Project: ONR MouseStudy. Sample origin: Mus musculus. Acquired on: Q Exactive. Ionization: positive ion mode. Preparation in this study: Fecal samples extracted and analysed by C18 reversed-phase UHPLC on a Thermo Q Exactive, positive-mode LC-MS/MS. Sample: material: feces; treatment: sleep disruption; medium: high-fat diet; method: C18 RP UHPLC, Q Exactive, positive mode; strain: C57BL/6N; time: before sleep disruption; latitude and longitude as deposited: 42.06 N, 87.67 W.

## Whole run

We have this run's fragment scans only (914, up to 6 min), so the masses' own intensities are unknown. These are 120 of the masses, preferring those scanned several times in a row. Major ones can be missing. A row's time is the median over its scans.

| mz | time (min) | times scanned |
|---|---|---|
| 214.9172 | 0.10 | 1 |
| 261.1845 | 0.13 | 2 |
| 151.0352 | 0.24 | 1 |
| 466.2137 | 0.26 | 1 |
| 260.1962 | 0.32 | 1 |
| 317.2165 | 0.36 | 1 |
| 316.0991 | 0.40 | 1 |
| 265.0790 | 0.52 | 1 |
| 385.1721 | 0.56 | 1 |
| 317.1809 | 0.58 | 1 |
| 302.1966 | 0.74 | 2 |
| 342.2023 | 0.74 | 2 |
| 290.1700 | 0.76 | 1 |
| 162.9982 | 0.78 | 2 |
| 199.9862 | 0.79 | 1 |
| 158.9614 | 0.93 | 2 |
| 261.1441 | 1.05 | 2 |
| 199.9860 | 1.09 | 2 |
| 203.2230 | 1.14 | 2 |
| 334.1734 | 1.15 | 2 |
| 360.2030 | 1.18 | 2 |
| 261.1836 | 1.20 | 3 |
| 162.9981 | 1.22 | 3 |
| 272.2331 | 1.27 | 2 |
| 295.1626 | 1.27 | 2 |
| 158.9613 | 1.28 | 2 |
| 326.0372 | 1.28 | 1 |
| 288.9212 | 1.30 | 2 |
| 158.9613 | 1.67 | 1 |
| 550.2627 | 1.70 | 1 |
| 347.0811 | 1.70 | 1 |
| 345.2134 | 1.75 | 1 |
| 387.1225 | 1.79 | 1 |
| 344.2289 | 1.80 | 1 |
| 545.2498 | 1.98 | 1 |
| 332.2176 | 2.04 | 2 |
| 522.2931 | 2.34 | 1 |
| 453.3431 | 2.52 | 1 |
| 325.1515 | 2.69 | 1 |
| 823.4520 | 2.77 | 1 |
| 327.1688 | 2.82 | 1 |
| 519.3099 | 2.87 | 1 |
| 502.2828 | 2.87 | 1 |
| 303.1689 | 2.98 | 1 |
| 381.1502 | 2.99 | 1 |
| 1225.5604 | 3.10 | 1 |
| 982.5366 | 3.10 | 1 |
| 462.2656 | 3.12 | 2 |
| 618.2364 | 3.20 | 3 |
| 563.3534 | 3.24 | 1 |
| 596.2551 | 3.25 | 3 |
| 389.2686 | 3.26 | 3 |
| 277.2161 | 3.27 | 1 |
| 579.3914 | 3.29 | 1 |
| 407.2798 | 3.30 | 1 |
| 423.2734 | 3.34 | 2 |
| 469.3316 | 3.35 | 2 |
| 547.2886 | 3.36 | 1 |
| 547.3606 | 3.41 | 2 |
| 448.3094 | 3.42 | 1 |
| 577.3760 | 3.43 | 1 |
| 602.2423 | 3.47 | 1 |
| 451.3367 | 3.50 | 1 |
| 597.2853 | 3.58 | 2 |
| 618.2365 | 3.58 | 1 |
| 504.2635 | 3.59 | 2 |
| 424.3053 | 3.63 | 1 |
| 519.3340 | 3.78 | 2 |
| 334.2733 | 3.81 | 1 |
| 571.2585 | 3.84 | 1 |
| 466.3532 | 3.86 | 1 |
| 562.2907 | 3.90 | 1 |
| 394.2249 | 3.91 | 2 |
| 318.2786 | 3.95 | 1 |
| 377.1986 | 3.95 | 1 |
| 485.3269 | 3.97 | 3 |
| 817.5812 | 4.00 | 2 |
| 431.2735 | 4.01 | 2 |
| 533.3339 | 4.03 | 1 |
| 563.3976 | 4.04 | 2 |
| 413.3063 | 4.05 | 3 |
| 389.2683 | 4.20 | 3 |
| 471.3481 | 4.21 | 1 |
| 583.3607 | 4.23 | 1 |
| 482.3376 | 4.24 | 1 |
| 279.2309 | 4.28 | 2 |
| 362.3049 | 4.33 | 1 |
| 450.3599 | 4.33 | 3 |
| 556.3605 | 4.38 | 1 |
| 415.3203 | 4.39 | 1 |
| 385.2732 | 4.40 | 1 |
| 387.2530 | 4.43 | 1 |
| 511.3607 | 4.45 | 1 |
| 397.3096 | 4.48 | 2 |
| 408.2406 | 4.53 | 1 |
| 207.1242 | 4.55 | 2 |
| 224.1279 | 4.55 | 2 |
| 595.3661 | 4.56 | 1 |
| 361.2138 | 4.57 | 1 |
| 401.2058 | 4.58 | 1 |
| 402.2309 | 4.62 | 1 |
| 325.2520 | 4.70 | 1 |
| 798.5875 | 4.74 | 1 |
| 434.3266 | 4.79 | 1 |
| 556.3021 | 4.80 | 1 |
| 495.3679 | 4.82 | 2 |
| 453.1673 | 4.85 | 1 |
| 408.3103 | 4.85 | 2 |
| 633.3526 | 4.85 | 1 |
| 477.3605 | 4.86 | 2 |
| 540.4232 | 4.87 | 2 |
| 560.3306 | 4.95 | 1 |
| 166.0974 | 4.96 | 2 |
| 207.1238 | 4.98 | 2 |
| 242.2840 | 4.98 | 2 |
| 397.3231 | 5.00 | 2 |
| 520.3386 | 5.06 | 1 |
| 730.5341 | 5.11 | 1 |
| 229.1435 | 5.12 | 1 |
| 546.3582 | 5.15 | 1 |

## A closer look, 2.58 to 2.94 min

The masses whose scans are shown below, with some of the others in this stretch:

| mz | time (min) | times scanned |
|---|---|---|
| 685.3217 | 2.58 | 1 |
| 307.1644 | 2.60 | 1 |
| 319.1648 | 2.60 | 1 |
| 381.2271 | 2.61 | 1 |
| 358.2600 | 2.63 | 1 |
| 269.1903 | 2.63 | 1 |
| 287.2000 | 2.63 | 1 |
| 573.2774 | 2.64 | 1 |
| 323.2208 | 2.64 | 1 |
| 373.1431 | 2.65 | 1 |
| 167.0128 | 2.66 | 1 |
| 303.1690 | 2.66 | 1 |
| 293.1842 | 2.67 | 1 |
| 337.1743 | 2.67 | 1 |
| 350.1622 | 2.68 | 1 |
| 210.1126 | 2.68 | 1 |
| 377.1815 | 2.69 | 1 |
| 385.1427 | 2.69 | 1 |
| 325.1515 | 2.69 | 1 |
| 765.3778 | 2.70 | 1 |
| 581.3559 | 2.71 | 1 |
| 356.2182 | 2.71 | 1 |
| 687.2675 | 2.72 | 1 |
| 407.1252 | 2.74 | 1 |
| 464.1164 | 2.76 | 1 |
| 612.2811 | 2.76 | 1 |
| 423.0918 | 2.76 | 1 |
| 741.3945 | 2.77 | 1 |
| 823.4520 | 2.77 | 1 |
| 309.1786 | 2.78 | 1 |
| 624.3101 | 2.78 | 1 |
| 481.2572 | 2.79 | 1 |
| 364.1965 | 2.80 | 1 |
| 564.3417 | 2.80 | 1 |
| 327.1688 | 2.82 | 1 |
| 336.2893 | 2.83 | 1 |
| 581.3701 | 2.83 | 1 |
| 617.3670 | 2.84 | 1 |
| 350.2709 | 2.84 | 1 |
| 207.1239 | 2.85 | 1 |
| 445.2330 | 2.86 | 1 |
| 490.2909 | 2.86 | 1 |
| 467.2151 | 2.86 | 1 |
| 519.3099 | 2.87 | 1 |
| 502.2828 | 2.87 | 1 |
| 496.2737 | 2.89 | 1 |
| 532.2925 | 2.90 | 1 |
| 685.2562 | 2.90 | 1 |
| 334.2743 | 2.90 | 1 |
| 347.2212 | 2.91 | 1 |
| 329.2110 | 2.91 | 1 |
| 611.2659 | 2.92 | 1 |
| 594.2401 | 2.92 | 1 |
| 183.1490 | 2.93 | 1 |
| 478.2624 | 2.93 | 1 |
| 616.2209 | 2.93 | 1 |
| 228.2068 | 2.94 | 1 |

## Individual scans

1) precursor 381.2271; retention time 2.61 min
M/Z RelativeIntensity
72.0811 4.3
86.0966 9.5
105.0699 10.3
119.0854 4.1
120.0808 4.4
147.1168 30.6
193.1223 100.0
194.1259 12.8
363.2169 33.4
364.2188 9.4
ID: Precursor loses H2O to 363.2169. By mass alone: 147.1168 C11H15+, 105.0699 C8H9+, 86.0966 C5H12N+. Formula candidates: C22H29N4O2+, score 0.19.

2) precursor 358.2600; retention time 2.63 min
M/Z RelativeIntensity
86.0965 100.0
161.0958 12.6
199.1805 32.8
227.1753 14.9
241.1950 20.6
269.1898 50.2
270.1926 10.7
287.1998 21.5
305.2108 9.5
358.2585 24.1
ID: By mass alone: 86.0965 C5H12N+. Often a marker: 86.0965 (leucine or isoleucine immonium); isomers are possible.

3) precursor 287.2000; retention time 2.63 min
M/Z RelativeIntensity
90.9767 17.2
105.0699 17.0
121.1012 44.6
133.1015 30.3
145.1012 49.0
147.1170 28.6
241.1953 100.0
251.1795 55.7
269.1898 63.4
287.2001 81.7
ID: Precursor loses H2O to 269.1898, 2 H2O to 251.1795, CH2O2 to 241.1953. By mass alone: 147.1170 C11H15+, 145.1012 C11H13+, 133.1015 C10H13+, 121.1012 C9H13+, 105.0699 C8H9+.

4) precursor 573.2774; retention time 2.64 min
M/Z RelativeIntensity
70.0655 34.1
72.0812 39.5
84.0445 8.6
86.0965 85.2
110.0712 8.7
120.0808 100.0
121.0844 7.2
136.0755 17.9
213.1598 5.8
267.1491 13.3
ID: By mass alone: 120.0808 C8H10N+, 86.0965 C5H12N+, 84.0445 C4H6NO+, 72.0812 C4H10N+, 70.0655 C4H8N+. Often a marker: 120.0808 (phenylalanine immonium), 86.0965 (leucine or isoleucine immonium), 70.0655 (proline immonium); isomers are possible.

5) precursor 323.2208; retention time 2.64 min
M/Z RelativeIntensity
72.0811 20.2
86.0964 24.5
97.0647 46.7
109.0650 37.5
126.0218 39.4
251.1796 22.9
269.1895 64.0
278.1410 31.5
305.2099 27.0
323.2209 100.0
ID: Precursor loses H2O to 305.2099, 3 H2O to 269.1895. By mass alone: 86.0964 C5H12N+, 72.0811 C4H10N+. Often a marker: 86.0964 (leucine or isoleucine immonium); isomers are possible.

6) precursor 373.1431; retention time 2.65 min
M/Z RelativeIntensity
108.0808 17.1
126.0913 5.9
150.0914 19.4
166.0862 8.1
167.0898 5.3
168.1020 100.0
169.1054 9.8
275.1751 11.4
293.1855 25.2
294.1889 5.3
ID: Precursor loses SO3 to 293.1855. By mass alone: 108.0808 C7H10N+. Formula candidates: C16H25N2O6S+, score 0.19.

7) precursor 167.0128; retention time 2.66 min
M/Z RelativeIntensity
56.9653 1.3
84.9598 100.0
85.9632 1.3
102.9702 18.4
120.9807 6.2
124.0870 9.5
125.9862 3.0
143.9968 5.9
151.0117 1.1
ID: Likely inorganic or metal-containing ion. (p = 0.80)

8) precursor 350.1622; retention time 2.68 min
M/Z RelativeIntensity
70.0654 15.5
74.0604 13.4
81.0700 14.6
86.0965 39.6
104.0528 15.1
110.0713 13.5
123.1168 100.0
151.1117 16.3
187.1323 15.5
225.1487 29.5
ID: By mass alone: 123.1168 C9H15+, 86.0965 C5H12N+, 81.0700 C6H9+, 74.0604 C3H8NO+, 70.0654 C4H8N+. Often a marker: 86.0965 (leucine or isoleucine immonium), 70.0654 (proline immonium); isomers are possible. Formula candidates: C15H28NO6S+, score 0.50; C17H25N3O3P+, score 0.39; C18H25ClN3O2+, score 0.09.

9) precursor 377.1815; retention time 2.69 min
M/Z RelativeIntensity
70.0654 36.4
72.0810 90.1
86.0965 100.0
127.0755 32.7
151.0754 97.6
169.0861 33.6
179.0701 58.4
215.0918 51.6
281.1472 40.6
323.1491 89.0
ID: Ion formula probably C18H25N4O5+. The call may need more than this one scan. (p = 0.55).
Peak formulas, by exact mass: 323.1491 C18H19N4O2+; 179.0701 C10H11O3+; 169.0861 C9H13O3+; 151.0754 C9H11O2+; 127.0755 C7H11O2+; 86.0965 C5H12N+; 72.0810 C4H10N+; 70.0654 C4H8N+
Chance of each structure for C18H24N4O5 [M+H]+: Asn-Pro-Phe, NC(=O)CC(N)C(=O)N1CCCC1C(=O)NC(Cc1ccccc1)C(=O)O 35%; none of these 65%

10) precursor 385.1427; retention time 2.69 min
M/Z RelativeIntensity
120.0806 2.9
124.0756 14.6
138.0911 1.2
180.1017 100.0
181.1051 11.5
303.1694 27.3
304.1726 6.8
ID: Formula candidates: C17H25N2O6S+, score 0.25.

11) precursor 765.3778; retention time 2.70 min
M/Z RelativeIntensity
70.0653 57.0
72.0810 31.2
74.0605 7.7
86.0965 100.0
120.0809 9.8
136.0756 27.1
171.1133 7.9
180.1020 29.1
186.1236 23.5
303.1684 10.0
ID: By mass alone: 120.0809 C8H10N+, 86.0965 C5H12N+, 74.0605 C3H8NO+, 72.0810 C4H10N+, 70.0653 C4H8N+. Often a marker: 86.0965 (leucine or isoleucine immonium), 70.0653 (proline immonium); isomers are possible.

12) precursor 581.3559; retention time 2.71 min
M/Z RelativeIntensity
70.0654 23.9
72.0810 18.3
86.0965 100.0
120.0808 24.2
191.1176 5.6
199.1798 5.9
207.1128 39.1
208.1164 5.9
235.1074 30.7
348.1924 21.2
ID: By mass alone: 120.0808 C8H10N+, 86.0965 C5H12N+, 72.0810 C4H10N+, 70.0654 C4H8N+. Often a marker: 120.0808 (phenylalanine immonium), 86.0965 (leucine or isoleucine immonium), 70.0654 (proline immonium); isomers are possible.

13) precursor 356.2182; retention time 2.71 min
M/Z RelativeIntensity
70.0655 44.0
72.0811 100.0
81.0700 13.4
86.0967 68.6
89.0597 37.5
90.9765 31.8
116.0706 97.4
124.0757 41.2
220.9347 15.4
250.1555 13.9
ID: By mass alone: 116.0706 C5H10NO2+, 89.0597 C4H9O2+, 86.0967 C5H12N+, 81.0700 C6H9+, 72.0811 C4H10N+, 70.0655 C4H8N+. Often a marker: 89.0597 (polyethylene glycol unit), 86.0967 (leucine or isoleucine immonium), 70.0655 (proline immonium); isomers are possible. Formula candidates: C17H30N3O5+, score 0.26.

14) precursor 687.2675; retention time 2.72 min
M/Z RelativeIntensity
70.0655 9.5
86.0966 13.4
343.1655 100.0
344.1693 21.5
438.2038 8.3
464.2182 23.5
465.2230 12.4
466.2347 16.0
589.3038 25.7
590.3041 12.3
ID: By mass alone: 86.0966 C5H12N+, 70.0655 C4H8N+.

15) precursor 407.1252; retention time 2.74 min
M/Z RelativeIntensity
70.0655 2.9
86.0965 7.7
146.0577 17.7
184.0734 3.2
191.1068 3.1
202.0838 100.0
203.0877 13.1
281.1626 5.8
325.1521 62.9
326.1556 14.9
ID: By mass alone: 86.0965 C5H12N+. Formula candidates: C19H23N2O6S+, score 0.12.

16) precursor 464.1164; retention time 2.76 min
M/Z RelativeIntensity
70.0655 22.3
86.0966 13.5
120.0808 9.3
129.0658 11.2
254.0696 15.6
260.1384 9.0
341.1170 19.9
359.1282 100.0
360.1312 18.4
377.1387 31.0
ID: By mass alone: 120.0808 C8H10N+, 86.0966 C5H12N+, 70.0655 C4H8N+. Often a marker: 70.0655 (proline immonium); isomers are possible.

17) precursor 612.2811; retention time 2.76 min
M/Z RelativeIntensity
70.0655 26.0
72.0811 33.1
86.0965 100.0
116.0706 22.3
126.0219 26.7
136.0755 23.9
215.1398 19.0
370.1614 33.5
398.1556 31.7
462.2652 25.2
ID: By mass alone: 116.0706 C5H10NO2+, 86.0965 C5H12N+, 72.0811 C4H10N+, 70.0655 C4H8N+. Often a marker: 86.0965 (leucine or isoleucine immonium), 70.0655 (proline immonium); isomers are possible.

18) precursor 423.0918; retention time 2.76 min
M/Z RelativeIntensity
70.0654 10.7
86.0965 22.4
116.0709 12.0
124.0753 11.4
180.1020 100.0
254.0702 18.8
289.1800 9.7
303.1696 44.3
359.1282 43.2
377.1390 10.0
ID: Likely metal adduct ion. (p = 0.50)

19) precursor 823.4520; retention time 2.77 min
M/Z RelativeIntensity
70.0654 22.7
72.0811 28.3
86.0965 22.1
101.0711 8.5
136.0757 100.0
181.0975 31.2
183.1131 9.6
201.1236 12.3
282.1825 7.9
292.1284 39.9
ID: By mass alone: 101.0711 C4H9N2O+, 86.0965 C5H12N+, 72.0811 C4H10N+, 70.0654 C4H8N+. Often a marker: 86.0965 (leucine or isoleucine immonium), 70.0654 (proline immonium); isomers are possible.

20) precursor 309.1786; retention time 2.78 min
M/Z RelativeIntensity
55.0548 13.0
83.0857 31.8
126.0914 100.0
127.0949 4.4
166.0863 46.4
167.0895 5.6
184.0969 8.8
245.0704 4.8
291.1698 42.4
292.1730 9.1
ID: Ion formula probably C14H26N2NaO4+. The call may need more than this one scan. (p = 0.60).
Peak formulas, by exact mass: 291.1698 C14H24N2NaO3+; 184.0969 C9H14NO3+; 166.0863 C9H12NO2+; 126.0914 C7H12NO+; 83.0857 C6H11+; 55.0548 C4H7+

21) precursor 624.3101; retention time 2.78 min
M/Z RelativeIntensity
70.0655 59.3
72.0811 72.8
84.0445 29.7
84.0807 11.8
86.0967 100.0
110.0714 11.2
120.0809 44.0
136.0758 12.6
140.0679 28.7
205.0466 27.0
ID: By mass alone: 120.0809 C8H10N+, 86.0967 C5H12N+, 84.0807 C5H10N+, 84.0445 C4H6NO+, 72.0811 C4H10N+, 70.0655 C4H8N+. Often a marker: 120.0809 (phenylalanine immonium), 86.0967 (leucine or isoleucine immonium), 84.0445 (glutamate or glutamine fragment); isomers are possible.

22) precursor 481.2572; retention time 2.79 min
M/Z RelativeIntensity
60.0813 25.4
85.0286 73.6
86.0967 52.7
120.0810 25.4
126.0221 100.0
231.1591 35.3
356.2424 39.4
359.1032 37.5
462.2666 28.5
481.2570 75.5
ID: Ion C21H41N2O8S+, likely [M+H]+ of C21H40N2O8S; structure open. (p = 0.88).
Peak formulas, by exact mass: 481.2570 C21H41N2O8S+ (precursor); 356.2424 C19H34NO5+; 231.1591 C12H23O4+; 126.0221 C2H8NO3S+; 120.0810 C8H10N+; 86.0967 C5H12N+; 85.0286 C4H5O2+; 60.0813 C3H10N+
Chance of each structure for C21H40N2O8S [M+H]+: C[N+](C)(C)CC(CC(=O)[O-])OC(=O)CCCCCCCCCCC(=O)NCCS(=O)(=O)O (in silico) 21%; none of these 79%

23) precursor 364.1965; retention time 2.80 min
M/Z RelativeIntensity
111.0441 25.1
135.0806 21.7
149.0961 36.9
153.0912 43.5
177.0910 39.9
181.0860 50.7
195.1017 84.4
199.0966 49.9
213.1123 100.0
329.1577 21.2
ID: Ion C16H30NO8+, likely [M+NH4]+ of C16H26O8; structure open. (p = 0.86).
Peak formulas, by exact mass: 329.1577 C16H25O7+; 213.1123 C11H17O4+; 199.0966 C10H15O4+; 195.1017 C11H15O3+; 181.0860 C10H13O3+; 177.0910 C11H13O2+; 153.0912 C9H13O2+; 149.0961 C10H13O+; 135.0806 C9H11O+; 111.0441 C6H7O2+

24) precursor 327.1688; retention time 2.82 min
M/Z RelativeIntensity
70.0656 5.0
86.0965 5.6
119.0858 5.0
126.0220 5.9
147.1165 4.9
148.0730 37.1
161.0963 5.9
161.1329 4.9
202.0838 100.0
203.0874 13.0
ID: Ion formula probably C17H24N2NaO3+. (p = 0.69).
Peak formulas, by exact mass: 202.0838 C10H13NNaO2+; 161.1329 C12H17+; 161.0963 C11H13O+; 148.0730 C7H11NNaO+; 147.1165 C11H15+; 119.0858 C9H11+; 86.0965 C5H12N+; 70.0656 C4H8N+

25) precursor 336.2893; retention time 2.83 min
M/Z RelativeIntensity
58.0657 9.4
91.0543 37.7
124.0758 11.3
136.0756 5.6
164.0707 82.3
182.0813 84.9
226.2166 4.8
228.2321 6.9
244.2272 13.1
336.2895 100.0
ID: Composition C21H38NO2+; not identified further.

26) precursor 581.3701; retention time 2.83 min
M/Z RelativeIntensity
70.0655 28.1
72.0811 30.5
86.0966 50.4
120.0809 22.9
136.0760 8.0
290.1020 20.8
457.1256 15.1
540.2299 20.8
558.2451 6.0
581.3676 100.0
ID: By mass alone: 120.0809 C8H10N+, 86.0966 C5H12N+, 72.0811 C4H10N+, 70.0655 C4H8N+. Often a marker: 120.0809 (phenylalanine immonium), 86.0966 (leucine or isoleucine immonium), 70.0655 (proline immonium); isomers are possible.

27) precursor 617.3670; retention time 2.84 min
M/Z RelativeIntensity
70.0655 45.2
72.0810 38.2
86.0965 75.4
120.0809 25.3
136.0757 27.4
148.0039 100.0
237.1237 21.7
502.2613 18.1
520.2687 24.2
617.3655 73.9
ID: By mass alone: 120.0809 C8H10N+, 86.0965 C5H12N+, 72.0810 C4H10N+, 70.0655 C4H8N+. Often a marker: 120.0809 (phenylalanine immonium), 86.0965 (leucine or isoleucine immonium), 70.0655 (proline immonium); isomers are possible.

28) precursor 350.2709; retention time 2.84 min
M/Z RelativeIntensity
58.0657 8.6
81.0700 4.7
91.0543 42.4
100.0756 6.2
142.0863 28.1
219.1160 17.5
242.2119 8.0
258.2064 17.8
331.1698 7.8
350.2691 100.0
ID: Formula candidates: C21H36NO3+, score 0.59. If right, neutral C21H35NO3, [M+H]+. Assuming C21H36NO3+: fragments: 258.2064 C14H28NO3+, 242.2119 C14H28NO2+, 142.0863 C7H12NO2+, 100.0756 C5H10NO+, 91.0543 C7H7+, 81.0700 C6H9+, 58.0657 C3H8N+.

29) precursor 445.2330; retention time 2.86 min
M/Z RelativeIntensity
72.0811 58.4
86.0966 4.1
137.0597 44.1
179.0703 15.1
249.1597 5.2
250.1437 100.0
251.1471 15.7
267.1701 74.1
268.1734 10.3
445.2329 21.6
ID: [M+H]+ of C24H32N2O6; best candidate, uncertain: JBIR-94, COc1cc(CCC(=O)NCCCCNC(=O)CCc2ccc(O)c(OC)c2)ccc1O. (p = 0.70). Likely class: Phenols.
Peak formulas, by exact mass: 445.2329 C24H33N2O6+ (precursor); 267.1701 C14H23N2O3+; 250.1437 C14H20NO3+; 249.1597 C14H21N2O2+; 179.0703 C10H11O3+; 137.0597 C8H9O2+; 86.0966 C5H12N+; 72.0811 C4H10N+
Chance of each structure for C24H32N2O6 [M+H]+: JBIR-94, COc1cc(CCC(=O)NCCCCNC(=O)CCc2ccc(O)c(OC)c2)ccc1O 70%; none of these 30%

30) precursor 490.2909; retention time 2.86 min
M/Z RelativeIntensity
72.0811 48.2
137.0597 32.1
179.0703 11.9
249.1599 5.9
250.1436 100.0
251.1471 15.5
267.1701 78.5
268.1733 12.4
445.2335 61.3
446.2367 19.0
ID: Ion formula probably C26H40N3O6+. (p = 0.55).
Peak formulas, by exact mass: 445.2335 C24H33N2O6+; 267.1701 C14H23N2O3+; 250.1436 C14H20NO3+; 249.1599 C14H21N2O2+; 179.0703 C10H11O3+; 137.0597 C8H9O2+; 72.0811 C4H10N+

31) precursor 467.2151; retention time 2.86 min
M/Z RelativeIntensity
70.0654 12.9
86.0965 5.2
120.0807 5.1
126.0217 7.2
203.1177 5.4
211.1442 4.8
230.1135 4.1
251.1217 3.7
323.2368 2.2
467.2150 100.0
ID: Elutes with scan 29, and together they fit one molecule, C24H32N2O6, as [M+H]+ there and [M+Na]+ here. [M+Na]+ of C24H32N2O6; best candidate, uncertain: JBIR-94, COc1cc(CCC(=O)NCCCCNC(=O)CCc2ccc(O)c(OC)c2)ccc1O. (p = 0.64). Likely class: Phenols. This ion alone may not settle the call.
Peak formulas, by exact mass: 467.2150 C24H32N2NaO6+ (precursor); 230.1135 C12H17NNaO2+; 203.1177 C12H15N2O+; 120.0807 C8H10N+; 86.0965 C5H12N+; 70.0654 C4H8N+

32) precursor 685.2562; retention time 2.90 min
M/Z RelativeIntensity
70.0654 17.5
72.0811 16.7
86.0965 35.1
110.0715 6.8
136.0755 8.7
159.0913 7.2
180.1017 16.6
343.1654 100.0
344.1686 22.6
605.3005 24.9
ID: Precursor loses SO3 to 605.3005. By mass alone: 159.0913 C10H11N2+, 86.0965 C5H12N+, 72.0811 C4H10N+, 70.0654 C4H8N+. Often a marker: 86.0965 (leucine or isoleucine immonium), 70.0654 (proline immonium); isomers are possible.

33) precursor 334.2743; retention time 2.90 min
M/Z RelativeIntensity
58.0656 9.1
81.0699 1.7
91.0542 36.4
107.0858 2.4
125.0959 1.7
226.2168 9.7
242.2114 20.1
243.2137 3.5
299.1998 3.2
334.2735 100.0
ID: Ion C21H36NO2+, likely [M]+ of C21H36NO2; structure open. (p = 0.89).
Peak formulas, by exact mass: 334.2735 C21H36NO2+ (precursor); 242.2114 C14H28NO2+; 226.2168 C14H28NO+; 125.0959 C8H13O+; 107.0858 C8H11+; 91.0542 C7H7+; 81.0699 C6H9+; 58.0656 C3H8N+
Chance of each structure for C21H36NO2 [M]+: C[N+](C)(CCCCCCCCCCCC(=O)O)Cc1ccccc1 (in silico) 22%; none of these 78%

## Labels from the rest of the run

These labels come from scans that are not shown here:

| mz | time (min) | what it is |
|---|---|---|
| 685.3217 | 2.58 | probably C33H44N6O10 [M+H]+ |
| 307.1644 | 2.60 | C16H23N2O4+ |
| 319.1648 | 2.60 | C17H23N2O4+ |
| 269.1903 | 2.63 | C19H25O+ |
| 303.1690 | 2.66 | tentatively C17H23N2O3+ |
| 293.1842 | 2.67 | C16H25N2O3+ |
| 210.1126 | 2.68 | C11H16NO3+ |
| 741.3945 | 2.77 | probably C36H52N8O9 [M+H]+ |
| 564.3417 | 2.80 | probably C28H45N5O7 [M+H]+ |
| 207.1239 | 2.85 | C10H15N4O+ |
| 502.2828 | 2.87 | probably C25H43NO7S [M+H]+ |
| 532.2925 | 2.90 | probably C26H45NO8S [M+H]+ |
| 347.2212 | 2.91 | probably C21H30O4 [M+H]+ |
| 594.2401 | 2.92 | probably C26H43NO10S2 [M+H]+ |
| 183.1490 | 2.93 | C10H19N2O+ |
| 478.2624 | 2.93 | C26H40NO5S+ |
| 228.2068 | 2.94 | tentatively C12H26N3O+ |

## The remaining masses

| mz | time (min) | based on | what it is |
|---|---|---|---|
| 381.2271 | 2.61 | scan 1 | unassigned |
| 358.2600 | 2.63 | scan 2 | unassigned |
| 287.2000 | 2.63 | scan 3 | unassigned |
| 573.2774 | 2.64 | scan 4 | unassigned |
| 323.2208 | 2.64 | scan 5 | unassigned |
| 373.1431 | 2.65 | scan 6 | unassigned |
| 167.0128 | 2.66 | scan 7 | probably an inorganic or metal-containing ion |
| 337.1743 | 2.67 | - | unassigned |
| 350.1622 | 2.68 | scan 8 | unassigned |
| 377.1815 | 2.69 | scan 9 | tentatively C18H25N4O5+ |
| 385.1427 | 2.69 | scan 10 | unassigned |
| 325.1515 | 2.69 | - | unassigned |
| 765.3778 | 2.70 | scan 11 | unassigned |
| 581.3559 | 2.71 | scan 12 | unassigned |
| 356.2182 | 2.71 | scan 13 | unassigned |
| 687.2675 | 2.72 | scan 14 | unassigned |
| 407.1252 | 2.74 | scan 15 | unassigned |
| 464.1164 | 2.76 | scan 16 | unassigned |
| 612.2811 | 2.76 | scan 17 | unassigned |
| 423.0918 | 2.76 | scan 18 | probably a metal adduct ion |
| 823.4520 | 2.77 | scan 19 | unassigned |
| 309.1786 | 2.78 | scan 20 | tentatively C14H26N2NaO4+ |
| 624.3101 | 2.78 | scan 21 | unassigned |
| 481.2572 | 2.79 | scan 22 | probably C21H40N2O8S [M+H]+ |
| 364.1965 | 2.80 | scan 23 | probably C16H26O8 [M+NH4]+ |
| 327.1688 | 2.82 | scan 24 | tentatively C17H24N2NaO3+ |
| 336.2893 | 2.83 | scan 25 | probably C21H38NO2+ |
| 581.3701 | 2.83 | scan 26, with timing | probably [M+NH4]+ of the molecule that gives 564.3417 (C28H45N5O7) |
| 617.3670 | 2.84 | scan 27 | unassigned |
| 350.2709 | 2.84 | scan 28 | unassigned |
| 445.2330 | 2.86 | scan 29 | tentatively JBIR-94, C24H32N2O6 [M+H]+ |
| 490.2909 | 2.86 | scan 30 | tentatively C26H40N3O6+ |
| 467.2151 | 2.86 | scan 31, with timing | probably [M+Na]+ of the molecule that gives 445.2330 (tentatively JBIR-94) |
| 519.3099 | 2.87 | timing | probably [M+NH4]+ of the molecule that gives 502.2828 (C25H43NO7S) |
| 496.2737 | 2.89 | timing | probably [M+H-2H2O]+ of the molecule that gives 532.2925 (C26H45NO8S) |
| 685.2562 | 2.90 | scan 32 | unassigned |
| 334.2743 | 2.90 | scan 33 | probably C21H36NO2 [M]+ |
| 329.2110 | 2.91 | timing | probably [M+H-H2O]+ of the molecule that gives 347.2212 (C21H30O4) |
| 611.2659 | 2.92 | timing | probably [M+NH4]+ of the molecule that gives 594.2401 (C26H43NO10S2) |
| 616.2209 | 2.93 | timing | probably [M+Na]+ of the molecule that gives 594.2401 (C26H43NO10S2) |

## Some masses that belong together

- At 2.80 min, 2 masses probably come from one molecule, C28H45N5O7: 564.3417 [M+H]+ and 581.3701 [M+NH4]+.
- At 2.86 min, 2 masses probably come from one molecule, tentatively JBIR-94 (C24H32N2O6): 445.2330 [M+H]+ and 467.2151 [M+Na]+.
- At 2.87 min, 2 masses probably come from one molecule, C25H43NO7S: 502.2828 [M+H]+ and 519.3099 [M+NH4]+.
- At 2.90 min, 2 masses probably come from one molecule, C26H45NO8S: 532.2925 [M+H]+ and 496.2737 [M+H-2H2O]+.
- At 2.91 min, 2 masses probably come from one molecule, C21H30O4: 347.2212 [M+H]+ and 329.2110 [M+H-H2O]+.
- At 2.92 min, 3 masses probably come from one molecule, C26H43NO10S2: 594.2401 [M+H]+, 616.2209 [M+Na]+ and 611.2659 [M+NH4]+.